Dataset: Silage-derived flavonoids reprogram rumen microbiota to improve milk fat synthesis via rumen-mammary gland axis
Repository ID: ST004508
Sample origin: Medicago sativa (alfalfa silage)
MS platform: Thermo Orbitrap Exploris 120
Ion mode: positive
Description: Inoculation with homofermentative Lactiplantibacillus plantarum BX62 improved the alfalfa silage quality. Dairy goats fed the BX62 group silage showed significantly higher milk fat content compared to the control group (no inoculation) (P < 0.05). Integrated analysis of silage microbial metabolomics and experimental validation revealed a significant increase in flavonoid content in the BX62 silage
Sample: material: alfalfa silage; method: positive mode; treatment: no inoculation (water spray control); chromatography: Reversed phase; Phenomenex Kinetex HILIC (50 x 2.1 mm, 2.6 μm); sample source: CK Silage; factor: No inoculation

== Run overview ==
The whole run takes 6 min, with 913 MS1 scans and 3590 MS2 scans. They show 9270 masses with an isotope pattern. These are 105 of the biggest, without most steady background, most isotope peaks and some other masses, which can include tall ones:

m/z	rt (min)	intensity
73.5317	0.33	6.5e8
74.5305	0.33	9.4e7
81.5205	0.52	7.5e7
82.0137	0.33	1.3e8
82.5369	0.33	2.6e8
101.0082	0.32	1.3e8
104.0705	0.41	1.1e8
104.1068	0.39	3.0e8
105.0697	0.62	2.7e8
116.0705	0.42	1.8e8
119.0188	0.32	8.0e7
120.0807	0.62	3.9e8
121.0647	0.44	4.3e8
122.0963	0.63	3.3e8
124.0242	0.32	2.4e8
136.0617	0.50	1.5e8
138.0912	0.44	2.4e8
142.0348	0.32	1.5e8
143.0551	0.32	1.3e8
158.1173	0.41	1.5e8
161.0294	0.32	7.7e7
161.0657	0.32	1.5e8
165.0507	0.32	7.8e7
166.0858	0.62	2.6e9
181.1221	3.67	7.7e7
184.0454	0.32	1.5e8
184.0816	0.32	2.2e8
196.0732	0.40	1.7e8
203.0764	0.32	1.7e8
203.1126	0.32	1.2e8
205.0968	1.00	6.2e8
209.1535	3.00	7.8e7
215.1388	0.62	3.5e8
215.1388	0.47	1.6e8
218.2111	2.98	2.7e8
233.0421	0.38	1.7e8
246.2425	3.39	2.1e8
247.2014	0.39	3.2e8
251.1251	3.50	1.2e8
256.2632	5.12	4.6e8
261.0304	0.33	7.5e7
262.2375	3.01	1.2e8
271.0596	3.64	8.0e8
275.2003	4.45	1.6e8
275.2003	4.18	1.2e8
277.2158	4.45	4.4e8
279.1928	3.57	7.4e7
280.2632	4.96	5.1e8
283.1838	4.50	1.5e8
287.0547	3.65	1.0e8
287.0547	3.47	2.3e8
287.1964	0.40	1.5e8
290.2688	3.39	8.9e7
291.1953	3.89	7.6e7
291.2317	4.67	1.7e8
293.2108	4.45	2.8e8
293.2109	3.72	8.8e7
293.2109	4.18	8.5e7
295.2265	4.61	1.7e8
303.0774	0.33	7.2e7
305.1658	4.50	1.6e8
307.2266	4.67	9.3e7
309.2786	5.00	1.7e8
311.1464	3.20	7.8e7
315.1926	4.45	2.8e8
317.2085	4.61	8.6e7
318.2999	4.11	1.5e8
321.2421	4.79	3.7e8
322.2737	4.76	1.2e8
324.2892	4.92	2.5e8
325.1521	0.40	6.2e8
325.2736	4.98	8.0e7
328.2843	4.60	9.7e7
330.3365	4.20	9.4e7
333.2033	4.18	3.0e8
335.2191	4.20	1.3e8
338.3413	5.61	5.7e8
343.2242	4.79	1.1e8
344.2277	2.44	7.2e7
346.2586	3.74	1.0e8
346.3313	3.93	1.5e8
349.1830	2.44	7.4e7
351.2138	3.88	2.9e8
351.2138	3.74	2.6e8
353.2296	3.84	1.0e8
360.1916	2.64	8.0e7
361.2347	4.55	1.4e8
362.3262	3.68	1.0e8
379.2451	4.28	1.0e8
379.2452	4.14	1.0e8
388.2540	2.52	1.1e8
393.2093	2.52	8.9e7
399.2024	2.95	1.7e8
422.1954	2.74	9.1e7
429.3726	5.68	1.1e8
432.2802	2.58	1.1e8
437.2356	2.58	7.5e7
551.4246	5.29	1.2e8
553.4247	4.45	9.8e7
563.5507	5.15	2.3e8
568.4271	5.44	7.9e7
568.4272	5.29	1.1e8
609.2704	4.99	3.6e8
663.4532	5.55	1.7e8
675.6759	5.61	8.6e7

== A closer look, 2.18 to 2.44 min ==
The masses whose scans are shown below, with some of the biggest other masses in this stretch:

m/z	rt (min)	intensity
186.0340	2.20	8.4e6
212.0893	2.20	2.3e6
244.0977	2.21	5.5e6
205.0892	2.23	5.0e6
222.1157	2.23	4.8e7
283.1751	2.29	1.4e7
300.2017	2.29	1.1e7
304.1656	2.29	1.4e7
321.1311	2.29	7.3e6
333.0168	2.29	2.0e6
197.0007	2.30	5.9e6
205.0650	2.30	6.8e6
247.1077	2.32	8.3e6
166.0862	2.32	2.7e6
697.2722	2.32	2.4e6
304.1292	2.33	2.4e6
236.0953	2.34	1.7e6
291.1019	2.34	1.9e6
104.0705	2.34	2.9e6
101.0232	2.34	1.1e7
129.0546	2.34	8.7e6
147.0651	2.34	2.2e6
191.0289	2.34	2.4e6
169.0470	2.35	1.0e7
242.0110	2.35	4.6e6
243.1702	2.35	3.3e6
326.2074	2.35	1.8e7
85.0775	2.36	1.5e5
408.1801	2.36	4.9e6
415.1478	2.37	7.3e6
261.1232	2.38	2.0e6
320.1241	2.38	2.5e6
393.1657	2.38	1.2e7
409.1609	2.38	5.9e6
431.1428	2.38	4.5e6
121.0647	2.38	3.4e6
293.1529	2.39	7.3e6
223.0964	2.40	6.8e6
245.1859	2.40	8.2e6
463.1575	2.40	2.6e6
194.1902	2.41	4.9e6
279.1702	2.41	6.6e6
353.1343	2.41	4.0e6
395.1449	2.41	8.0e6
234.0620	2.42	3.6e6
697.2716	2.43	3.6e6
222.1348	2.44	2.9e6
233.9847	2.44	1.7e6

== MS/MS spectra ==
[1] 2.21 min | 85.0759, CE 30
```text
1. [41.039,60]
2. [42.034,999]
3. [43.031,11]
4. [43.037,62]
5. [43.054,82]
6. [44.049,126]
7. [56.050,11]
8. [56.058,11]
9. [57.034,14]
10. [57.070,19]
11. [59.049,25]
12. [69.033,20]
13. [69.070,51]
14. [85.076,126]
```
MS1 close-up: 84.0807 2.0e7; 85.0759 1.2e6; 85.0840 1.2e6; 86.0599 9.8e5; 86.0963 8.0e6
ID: Likely formula C4H8N2 ([M+H]+, ion C4H9N2+).
Peak assignments:
  85.076 precursor
  44.049 C2H6N+
  43.054 C3H7+
  42.034 C2H4N+
  41.039 C3H5+

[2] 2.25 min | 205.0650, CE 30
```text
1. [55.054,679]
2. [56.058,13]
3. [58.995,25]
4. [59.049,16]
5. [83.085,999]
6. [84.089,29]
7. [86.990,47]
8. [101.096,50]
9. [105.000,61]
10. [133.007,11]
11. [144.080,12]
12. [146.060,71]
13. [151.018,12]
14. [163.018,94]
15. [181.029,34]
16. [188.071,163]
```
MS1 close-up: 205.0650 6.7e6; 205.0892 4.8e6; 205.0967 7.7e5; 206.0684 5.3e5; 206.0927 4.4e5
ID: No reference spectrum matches. No formula scored well. By mass alone: 83.085 C6H11+, 55.054 C4H7+.

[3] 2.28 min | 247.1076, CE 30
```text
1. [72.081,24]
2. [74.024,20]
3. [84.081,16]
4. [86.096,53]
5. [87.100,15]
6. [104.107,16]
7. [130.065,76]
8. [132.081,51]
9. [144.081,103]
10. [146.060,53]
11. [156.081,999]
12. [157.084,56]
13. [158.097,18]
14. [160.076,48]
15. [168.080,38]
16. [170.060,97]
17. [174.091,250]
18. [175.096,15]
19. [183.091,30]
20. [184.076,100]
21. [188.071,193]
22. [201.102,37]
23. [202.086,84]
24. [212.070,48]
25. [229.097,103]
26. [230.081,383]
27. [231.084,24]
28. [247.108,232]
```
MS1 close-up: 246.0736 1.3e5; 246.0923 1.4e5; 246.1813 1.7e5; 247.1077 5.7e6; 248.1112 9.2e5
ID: Likely formula C13H14N2O3 ([M+H]+, ion C13H15N2O3+).
Peak assignments:
  247.108 precursor
  230.081 C13H12NO3+
  229.097 C13H13N2O2+
  212.070 C13H10NO2+
  202.086 C12H12NO2+
  188.071 C11H10NO2+
  184.076 C12H10NO+
  174.091 C11H12NO+
  170.060 C11H8NO+
  160.076 C10H10NO+
  156.081 C11H10N+
  146.060 C9H8NO+
  144.081 C10H10N+
  132.081 C9H10N+
  130.065 C9H8N+
Chance of each structure for C13H14N2O3 [M+H]+:
  O=C(O)C1Cc2c([nH]c3ccccc23)C(CO)N1 (0.43)
  2-amino-5-(1H-indol-3-yl)-4-oxopentanoic acid, NC(CC(=O)Cc1c[nH]c2ccccc12)C(=O)O (0.04)
  other (0.53)

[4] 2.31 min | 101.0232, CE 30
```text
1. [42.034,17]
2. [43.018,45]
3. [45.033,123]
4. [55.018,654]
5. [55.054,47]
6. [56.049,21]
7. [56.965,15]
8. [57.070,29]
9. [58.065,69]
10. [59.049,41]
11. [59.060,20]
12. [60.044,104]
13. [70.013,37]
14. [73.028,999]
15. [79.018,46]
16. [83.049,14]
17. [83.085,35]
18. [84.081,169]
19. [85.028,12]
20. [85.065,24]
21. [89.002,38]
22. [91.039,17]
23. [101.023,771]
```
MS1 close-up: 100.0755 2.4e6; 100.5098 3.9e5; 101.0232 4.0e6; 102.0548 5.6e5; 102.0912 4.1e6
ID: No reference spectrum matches. No formula scored well. Neutral losses: CO to 73.028, CH2O2 to 55.018. By mass alone: 73.028 C3H5O2+, 55.018 C3H3O+, 45.033 C2H5O+.

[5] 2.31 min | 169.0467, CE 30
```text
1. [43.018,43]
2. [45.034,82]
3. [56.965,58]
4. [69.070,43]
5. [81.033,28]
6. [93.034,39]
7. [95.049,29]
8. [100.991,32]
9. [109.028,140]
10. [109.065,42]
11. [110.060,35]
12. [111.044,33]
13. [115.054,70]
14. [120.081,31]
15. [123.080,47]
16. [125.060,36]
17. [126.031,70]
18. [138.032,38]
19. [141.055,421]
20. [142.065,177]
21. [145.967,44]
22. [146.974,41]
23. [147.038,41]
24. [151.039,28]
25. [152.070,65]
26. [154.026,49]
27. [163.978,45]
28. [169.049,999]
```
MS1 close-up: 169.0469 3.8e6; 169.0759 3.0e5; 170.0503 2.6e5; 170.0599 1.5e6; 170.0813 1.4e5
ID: Likely formula C8H8O4 ([M+H]+, ion C8H9O4+).
Peak assignments:
  169.049 precursor
  154.026 C7H6O4+•
  151.039 C8H7O3+
  141.055 C7H9O3+
  126.031 C6H6O3+•
  125.060 C7H9O2+
  111.044 C6H7O2+
  109.028 C6H5O2+
  95.049 C6H7O+
  93.034 C6H5O+
  81.033 C5H5O+
  69.070 C5H9+
  45.034 C2H5O+
  43.018 C2H3O+

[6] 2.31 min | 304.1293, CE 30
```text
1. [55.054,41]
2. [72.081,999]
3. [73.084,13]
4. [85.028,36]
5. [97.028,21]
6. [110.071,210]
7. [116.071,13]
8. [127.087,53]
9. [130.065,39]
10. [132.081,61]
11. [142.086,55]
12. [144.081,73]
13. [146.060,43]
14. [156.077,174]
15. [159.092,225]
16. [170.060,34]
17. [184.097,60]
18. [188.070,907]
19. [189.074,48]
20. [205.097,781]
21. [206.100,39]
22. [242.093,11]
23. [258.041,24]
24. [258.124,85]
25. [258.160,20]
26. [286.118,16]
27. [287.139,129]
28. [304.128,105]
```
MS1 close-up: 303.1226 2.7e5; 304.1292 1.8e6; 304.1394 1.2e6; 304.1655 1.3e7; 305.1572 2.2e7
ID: Likely formula C15H17N3O4 ([M+H]+, ion C15H18N3O4+). The spectrum may be mixed.
Peak assignments:
  304.128 precursor
  258.124 C14H16N3O2+
  205.097 C11H13N2O2+
  188.070 C11H10NO2+
  184.097 C9H14NO3+
  159.092 C10H11N2+
  156.077 C6H10N3O2+
  146.060 C9H8NO+
  144.081 C10H10N+
  142.086 C7H12NO2+
  132.081 C9H10N+
  127.087 C6H11N2O+
  110.071 C5H8N3+
  72.081 C4H10N+
  55.054 C4H7+

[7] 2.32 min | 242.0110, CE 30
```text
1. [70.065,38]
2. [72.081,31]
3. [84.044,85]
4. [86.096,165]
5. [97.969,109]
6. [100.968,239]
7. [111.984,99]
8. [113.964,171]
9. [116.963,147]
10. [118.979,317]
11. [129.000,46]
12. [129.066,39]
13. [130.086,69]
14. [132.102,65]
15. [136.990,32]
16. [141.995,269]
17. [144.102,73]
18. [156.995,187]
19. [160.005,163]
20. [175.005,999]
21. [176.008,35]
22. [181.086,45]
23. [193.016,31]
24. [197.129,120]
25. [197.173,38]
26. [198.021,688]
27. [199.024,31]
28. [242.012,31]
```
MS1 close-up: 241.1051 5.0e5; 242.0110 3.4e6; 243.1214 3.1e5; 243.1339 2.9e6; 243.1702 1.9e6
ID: Probably not a sample metabolite as such: iron adduct ion, FeC8H12NO4+.

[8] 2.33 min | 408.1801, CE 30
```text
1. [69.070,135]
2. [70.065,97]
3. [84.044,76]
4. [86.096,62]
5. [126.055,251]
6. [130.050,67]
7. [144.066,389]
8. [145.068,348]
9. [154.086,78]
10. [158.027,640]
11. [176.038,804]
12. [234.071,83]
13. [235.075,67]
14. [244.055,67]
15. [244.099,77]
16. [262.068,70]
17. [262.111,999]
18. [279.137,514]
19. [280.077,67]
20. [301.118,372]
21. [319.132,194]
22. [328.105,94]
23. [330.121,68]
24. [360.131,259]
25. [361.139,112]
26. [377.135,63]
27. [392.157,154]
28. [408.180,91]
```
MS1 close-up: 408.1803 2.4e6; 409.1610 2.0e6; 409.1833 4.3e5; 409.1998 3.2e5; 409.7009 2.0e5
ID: Tentative composition C16H30N3O7S+.
Peak assignments:
  408.180 precursor
  319.132 C13H23N2O5S+
  279.137 C11H23N2O4S+
  262.111 C11H20NO4S+
  262.068 C8H12N3O7+
  235.075 C8H15N2O4S+
  176.038 C6H10NO3S+
  158.027 C6H8NO2S+
  154.086 C8H12NO2+
  145.068 C7H13OS+
  144.066 C6H10NO3+
  130.050 C5H8NO3+
  126.055 C6H8NO2+
  86.096 C5H12N+
  84.044 C4H6NO+
  70.065 C4H8N+
  69.070 C5H9+

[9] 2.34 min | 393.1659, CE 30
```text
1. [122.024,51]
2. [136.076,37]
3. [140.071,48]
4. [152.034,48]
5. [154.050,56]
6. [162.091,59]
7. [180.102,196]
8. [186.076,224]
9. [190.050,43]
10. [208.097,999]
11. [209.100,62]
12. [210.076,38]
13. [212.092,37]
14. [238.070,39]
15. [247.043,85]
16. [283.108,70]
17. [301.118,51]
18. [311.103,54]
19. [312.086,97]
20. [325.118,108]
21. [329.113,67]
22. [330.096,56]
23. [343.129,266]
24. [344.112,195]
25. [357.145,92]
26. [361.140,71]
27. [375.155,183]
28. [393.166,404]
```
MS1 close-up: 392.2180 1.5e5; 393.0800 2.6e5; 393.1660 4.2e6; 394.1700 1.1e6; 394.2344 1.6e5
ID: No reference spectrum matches. Candidate ion formulas, none certain: C19H25N2O7+, score 0.86. If right, neutral C19H24N2O7, [M+H]+. Assuming C19H25N2O7+: fragments: 375.155 C19H23N2O6+, 361.140 C18H21N2O6+, 357.145 C19H21N2O5+, 344.112 C18H18NO6+, 343.129 C18H19N2O5+, 330.096 C17H16NO6+, 329.113 C17H17N2O5+, 325.118 C18H17N2O4+, 312.086 C17H14NO5+, 311.103 C17H15N2O4+, 301.118 C16H17N2O4+, 283.108 C16H15N2O3+, 208.097 C11H14NO3+, 190.050 C10H8NO3+, 186.076 C8H12NO4+, 180.102 C10H14NO2+, 162.091 C10H12NO+, 154.050 C7H8NO3+, 152.034 C7H6NO3+, 140.071 C7H10NO2+, 122.024 C6H4NO2+. Neutral losses: H2O to 375.155.

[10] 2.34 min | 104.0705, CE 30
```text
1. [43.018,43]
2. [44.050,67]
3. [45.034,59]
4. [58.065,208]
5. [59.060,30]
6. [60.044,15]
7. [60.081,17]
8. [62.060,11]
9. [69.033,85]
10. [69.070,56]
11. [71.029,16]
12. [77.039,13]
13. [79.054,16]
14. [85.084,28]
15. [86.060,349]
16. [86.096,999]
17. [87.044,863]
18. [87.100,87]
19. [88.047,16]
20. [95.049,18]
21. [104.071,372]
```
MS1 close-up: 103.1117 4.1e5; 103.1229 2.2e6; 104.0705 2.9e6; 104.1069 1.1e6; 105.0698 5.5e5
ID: [M+H]+ of C4H9NO2, probably gamma-Aminobutyric acid, NCCCC(=O)O.
Peak assignments:
  104.071 precursor
  87.044 C4H7O2+
  86.060 C4H8NO+
  69.033 C4H5O+
  58.065 C3H8N+
  45.034 C2H5O+
  44.050 C2H6N+
  43.018 C2H3O+
Chance of each structure for C4H9NO2 [M+H]+:
  gamma-Aminobutyric acid, NCCCC(=O)O (0.83)
  other (0.17)

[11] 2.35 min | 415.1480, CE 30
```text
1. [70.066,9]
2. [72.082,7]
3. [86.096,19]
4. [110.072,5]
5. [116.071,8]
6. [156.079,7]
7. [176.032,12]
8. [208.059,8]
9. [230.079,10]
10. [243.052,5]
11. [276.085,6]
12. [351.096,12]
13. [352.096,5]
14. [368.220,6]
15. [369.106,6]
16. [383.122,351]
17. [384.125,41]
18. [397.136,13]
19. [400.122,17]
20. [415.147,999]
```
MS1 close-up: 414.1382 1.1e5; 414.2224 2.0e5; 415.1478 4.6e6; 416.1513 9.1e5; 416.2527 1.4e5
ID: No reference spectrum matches. Candidate ion formulas, none certain: C19H24N2NaO7+, score 0.14. Neutral losses: CH4O to 383.122. By mass alone: 86.096 C5H12N+.

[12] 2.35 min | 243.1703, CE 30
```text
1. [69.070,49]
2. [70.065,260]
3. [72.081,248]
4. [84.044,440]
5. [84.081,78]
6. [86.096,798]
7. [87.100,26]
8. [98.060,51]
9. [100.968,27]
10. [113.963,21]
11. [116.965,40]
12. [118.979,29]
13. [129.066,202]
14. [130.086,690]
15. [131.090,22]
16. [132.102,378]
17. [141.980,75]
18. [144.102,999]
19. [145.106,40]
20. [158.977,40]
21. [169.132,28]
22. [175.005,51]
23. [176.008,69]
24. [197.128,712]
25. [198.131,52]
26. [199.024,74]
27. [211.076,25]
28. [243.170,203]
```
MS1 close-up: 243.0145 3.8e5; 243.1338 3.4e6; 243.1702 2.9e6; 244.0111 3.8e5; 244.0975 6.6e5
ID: The ion is C12H23N2O3+.
Peak assignments:
  243.170 precursor
  197.128 C10H17N2O2+
  144.102 C7H14NO2+
  132.102 C6H14NO2+
  130.086 C6H12NO2+
  129.066 C5H9N2O2+
  98.060 C5H8NO+
  86.096 C5H12N+
  84.081 C5H10N+
  84.044 C4H6NO+
  72.081 C4H10N+
  70.065 C4H8N+
  69.070 C5H9+

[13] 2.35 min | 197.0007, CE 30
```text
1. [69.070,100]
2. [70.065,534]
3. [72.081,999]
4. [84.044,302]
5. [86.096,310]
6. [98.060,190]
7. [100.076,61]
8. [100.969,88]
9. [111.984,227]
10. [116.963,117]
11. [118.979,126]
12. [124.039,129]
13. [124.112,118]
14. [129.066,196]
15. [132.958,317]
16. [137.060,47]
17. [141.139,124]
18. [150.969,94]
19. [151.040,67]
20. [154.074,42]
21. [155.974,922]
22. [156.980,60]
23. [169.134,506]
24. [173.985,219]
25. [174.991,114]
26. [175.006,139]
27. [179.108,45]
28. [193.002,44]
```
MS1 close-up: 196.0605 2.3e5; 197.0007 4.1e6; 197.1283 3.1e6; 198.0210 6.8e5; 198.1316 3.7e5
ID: Likely inorganic or metal-containing ion. A better scan would help confirm this.

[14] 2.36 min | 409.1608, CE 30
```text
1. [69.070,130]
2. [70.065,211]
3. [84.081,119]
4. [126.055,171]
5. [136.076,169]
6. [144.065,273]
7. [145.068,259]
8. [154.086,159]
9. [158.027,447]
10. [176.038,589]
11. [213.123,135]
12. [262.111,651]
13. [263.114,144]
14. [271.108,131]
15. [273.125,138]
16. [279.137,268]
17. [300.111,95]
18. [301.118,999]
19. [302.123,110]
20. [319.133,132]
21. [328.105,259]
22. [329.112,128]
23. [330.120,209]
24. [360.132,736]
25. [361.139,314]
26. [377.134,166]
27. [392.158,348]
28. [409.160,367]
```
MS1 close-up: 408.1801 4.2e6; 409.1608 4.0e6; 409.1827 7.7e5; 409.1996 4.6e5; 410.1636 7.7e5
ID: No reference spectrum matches. No formula scored well. Neutral losses: CH4O to 377.134. By mass alone: 154.086 C8H12NO2+, 144.065 C6H10NO3+, 136.076 C8H10NO+, 126.055 C6H8NO2+, 84.081 C5H10N+, 70.065 C4H8N+, 69.070 C5H9+. Commonly read as 136.076 (tyrosine immonium), 70.065 (proline immonium), though other structures fit.

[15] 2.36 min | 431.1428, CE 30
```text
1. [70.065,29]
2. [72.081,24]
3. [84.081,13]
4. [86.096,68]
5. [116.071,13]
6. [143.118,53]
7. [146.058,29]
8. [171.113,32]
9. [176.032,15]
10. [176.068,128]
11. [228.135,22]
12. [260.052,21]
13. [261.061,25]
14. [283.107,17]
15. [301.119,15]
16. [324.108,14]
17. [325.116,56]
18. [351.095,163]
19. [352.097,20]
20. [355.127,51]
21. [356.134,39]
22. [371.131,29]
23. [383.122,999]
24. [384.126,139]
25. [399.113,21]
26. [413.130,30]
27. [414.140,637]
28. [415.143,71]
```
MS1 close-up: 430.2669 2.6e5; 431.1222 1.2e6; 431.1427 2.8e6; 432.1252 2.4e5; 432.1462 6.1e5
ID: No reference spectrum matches. Candidate ion formulas, none certain: C19H24N2NaO8+, score 0.50. By mass alone: 143.118 C7H15N2O+, 86.096 C5H12N+.

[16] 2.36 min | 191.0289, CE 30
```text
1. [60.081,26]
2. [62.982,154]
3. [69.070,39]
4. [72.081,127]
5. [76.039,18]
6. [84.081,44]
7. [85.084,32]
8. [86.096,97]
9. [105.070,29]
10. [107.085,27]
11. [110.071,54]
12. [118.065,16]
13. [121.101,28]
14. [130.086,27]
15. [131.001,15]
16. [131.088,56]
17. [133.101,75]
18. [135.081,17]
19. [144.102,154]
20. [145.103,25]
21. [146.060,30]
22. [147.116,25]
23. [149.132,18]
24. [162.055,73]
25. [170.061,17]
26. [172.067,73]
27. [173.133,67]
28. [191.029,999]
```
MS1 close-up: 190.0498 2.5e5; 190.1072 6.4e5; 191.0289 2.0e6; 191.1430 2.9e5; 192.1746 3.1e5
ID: Appears at about the same time as scan 5, and the two masses fit one molecule, C8H8O4, as [M+H]+ there and [M+Na]+ here. From this scan alone: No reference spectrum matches. No formula scored well. By mass alone: 76.039 C2H6NO2+.

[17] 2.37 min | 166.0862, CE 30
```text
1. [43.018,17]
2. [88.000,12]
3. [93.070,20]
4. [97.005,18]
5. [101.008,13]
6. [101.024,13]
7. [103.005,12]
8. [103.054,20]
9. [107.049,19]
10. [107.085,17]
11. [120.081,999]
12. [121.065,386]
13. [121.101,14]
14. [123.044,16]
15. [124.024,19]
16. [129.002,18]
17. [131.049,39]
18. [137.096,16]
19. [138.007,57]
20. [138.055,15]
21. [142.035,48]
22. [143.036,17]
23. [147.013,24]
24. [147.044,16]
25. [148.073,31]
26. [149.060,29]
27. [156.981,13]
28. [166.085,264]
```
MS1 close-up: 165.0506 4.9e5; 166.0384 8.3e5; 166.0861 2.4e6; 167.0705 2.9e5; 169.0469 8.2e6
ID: The ion is C9H12NO2+.
Peak assignments:
  166.085 precursor
  121.065 C8H9O+
  120.081 C8H10N+

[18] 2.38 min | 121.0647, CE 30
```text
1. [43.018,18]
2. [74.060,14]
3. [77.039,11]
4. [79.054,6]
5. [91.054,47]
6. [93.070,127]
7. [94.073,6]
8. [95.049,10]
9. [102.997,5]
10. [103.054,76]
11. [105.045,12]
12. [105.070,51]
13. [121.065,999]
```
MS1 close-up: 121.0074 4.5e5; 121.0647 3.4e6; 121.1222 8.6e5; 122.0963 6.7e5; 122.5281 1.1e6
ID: The ion is C8H9O+.
Peak assignments:
  121.065 precursor
  103.054 C8H7+
  95.049 C6H7O+
  93.070 C7H9+
  91.054 C7H7+
  79.054 C6H7+
  77.039 C6H5+
  43.018 C2H3O+

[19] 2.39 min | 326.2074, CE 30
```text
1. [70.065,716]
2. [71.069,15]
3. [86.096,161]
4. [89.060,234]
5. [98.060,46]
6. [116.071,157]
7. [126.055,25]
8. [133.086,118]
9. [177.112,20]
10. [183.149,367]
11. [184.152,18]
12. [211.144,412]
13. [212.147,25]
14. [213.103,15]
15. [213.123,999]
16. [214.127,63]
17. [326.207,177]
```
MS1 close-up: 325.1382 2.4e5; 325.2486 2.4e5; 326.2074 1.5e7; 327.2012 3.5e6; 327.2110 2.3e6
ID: [M+H]+ of C16H27N3O4; a weak lead is Ile-Pro-Pro, CCC(C)C(N)C(=O)N1CCCC1C(=O)N1CCCC1C(=O)O or something close to it.
Peak assignments:
  326.207 precursor
  213.123 C10H17N2O3+
  211.144 C11H19N2O2+
  183.149 C10H19N2O+
  116.071 C5H10NO2+
  98.060 C5H8NO+
  86.096 C5H12N+
  70.065 C4H8N+

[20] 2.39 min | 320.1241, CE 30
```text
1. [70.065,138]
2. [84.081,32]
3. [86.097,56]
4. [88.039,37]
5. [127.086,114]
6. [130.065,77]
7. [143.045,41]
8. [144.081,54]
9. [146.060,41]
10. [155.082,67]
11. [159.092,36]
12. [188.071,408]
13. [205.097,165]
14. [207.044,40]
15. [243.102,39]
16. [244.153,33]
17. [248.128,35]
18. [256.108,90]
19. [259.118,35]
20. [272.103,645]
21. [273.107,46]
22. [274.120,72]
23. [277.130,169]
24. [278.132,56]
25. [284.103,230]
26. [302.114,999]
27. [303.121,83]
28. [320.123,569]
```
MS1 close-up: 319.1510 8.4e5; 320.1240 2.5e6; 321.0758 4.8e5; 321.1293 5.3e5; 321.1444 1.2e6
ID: Likely formula C15H17N3O5 ([M+H]+, ion C15H18N3O5+).
Peak assignments:
  320.123 precursor
  302.114 C15H16N3O4+
  284.103 C15H14N3O3+
  272.103 C14H14N3O3+
  256.108 C14H14N3O2+
  205.097 C11H13N2O2+
  188.071 C11H10NO2+
  155.082 C7H11N2O2+
  146.060 C9H8NO+
  144.081 C10H10N+
  143.045 C5H7N2O3+
  130.065 C9H8N+
  127.086 C6H11N2O+
  86.097 C5H12N+
  70.065 C4H8N+

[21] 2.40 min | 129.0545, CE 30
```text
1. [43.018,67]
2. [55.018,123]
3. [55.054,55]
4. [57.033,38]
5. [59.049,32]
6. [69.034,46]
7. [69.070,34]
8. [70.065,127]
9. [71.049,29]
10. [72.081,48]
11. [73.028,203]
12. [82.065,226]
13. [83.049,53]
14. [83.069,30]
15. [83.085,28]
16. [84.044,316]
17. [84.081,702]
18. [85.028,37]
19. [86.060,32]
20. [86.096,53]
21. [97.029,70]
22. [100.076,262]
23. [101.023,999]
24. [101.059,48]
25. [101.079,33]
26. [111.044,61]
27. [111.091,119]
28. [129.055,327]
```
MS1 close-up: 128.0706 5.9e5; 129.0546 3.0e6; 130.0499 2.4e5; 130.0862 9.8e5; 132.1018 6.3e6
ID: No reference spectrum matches. No formula scored well. Neutral losses: C2H4 to 101.023. By mass alone: 111.044 C6H7O2+, 101.023 C4H5O3+, 97.029 C5H5O2+, 84.044 C4H6NO+, 83.049 C5H7O+, 73.028 C3H5O2+, 55.054 C4H7+, 55.018 C3H3O+, 43.018 C2H3O+. Commonly read as 84.044 (glutamate or glutamine fragment), though other structures fit.

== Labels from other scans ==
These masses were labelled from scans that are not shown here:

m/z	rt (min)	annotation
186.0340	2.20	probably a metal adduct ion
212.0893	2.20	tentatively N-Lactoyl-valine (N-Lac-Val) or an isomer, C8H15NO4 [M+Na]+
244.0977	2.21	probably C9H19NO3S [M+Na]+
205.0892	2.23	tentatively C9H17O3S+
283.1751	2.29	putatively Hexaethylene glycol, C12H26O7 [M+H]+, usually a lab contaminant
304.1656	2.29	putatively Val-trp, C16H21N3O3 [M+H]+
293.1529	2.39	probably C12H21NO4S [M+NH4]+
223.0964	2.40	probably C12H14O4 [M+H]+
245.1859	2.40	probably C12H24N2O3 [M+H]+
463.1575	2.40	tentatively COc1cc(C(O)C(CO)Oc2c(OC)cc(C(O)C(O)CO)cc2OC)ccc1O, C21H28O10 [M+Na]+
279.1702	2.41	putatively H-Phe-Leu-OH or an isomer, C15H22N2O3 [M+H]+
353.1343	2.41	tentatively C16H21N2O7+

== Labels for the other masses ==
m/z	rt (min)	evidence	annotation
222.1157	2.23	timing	probably [M+H]+ of the molecule that gives 244.0977 (C9H19NO3S)
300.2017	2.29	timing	probably [M+NH4]+ of the molecule that gives 283.1751 (putatively Hexaethylene glycol), usually a lab contaminant
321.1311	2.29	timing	probably [M+K]+ of the molecule that gives 283.1751 (putatively Hexaethylene glycol), usually a lab contaminant
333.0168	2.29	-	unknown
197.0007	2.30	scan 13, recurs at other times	probably an inorganic or metal-containing ion (perhaps background, or a peak's tail)
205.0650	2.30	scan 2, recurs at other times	unknown (perhaps background, or a peak's tail)
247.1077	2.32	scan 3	probably C13H14N2O3 [M+H]+
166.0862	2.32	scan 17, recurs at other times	C9H12NO2+ (perhaps background, or a peak's tail)
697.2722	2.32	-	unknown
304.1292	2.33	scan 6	probably C15H17N3O4 [M+H]+ (the spectrum may be mixed)
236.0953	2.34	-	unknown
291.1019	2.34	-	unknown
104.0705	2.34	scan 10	likely gamma-Aminobutyric acid, C4H9NO2 [M+H]+
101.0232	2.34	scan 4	unknown
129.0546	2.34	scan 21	unknown
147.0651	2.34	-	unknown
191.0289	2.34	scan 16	unknown
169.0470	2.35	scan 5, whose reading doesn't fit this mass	unknown
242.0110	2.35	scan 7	probably an iron adduct ion
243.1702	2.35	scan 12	C12H23N2O3+
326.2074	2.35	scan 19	tentatively Ile-Pro-Pro or an isomer, C16H27N3O4 [M+H]+
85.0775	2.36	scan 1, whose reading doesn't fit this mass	unknown
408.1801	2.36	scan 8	tentatively C16H30N3O7S+
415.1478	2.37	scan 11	unknown
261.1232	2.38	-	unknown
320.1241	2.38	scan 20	probably C15H17N3O5 [M+H]+
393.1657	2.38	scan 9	unknown
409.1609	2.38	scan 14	unknown
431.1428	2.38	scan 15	unknown
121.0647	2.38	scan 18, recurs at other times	C8H9O+ (perhaps background, or a peak's tail)
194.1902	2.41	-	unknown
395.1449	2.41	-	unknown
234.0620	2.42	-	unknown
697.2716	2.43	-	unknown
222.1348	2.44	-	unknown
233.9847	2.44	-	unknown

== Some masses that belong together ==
- At 2.21 min, 2 masses probably come from one molecule, C9H19NO3S: 244.0977 [M+Na]+ and 222.1157 [M+H]+.
- At 2.29 min, 3 masses probably come from one molecule, putatively Hexaethylene glycol (C12H26O7), usually a lab contaminant: 283.1751 [M+H]+, 300.2017 [M+NH4]+ and 321.1311 [M+K]+.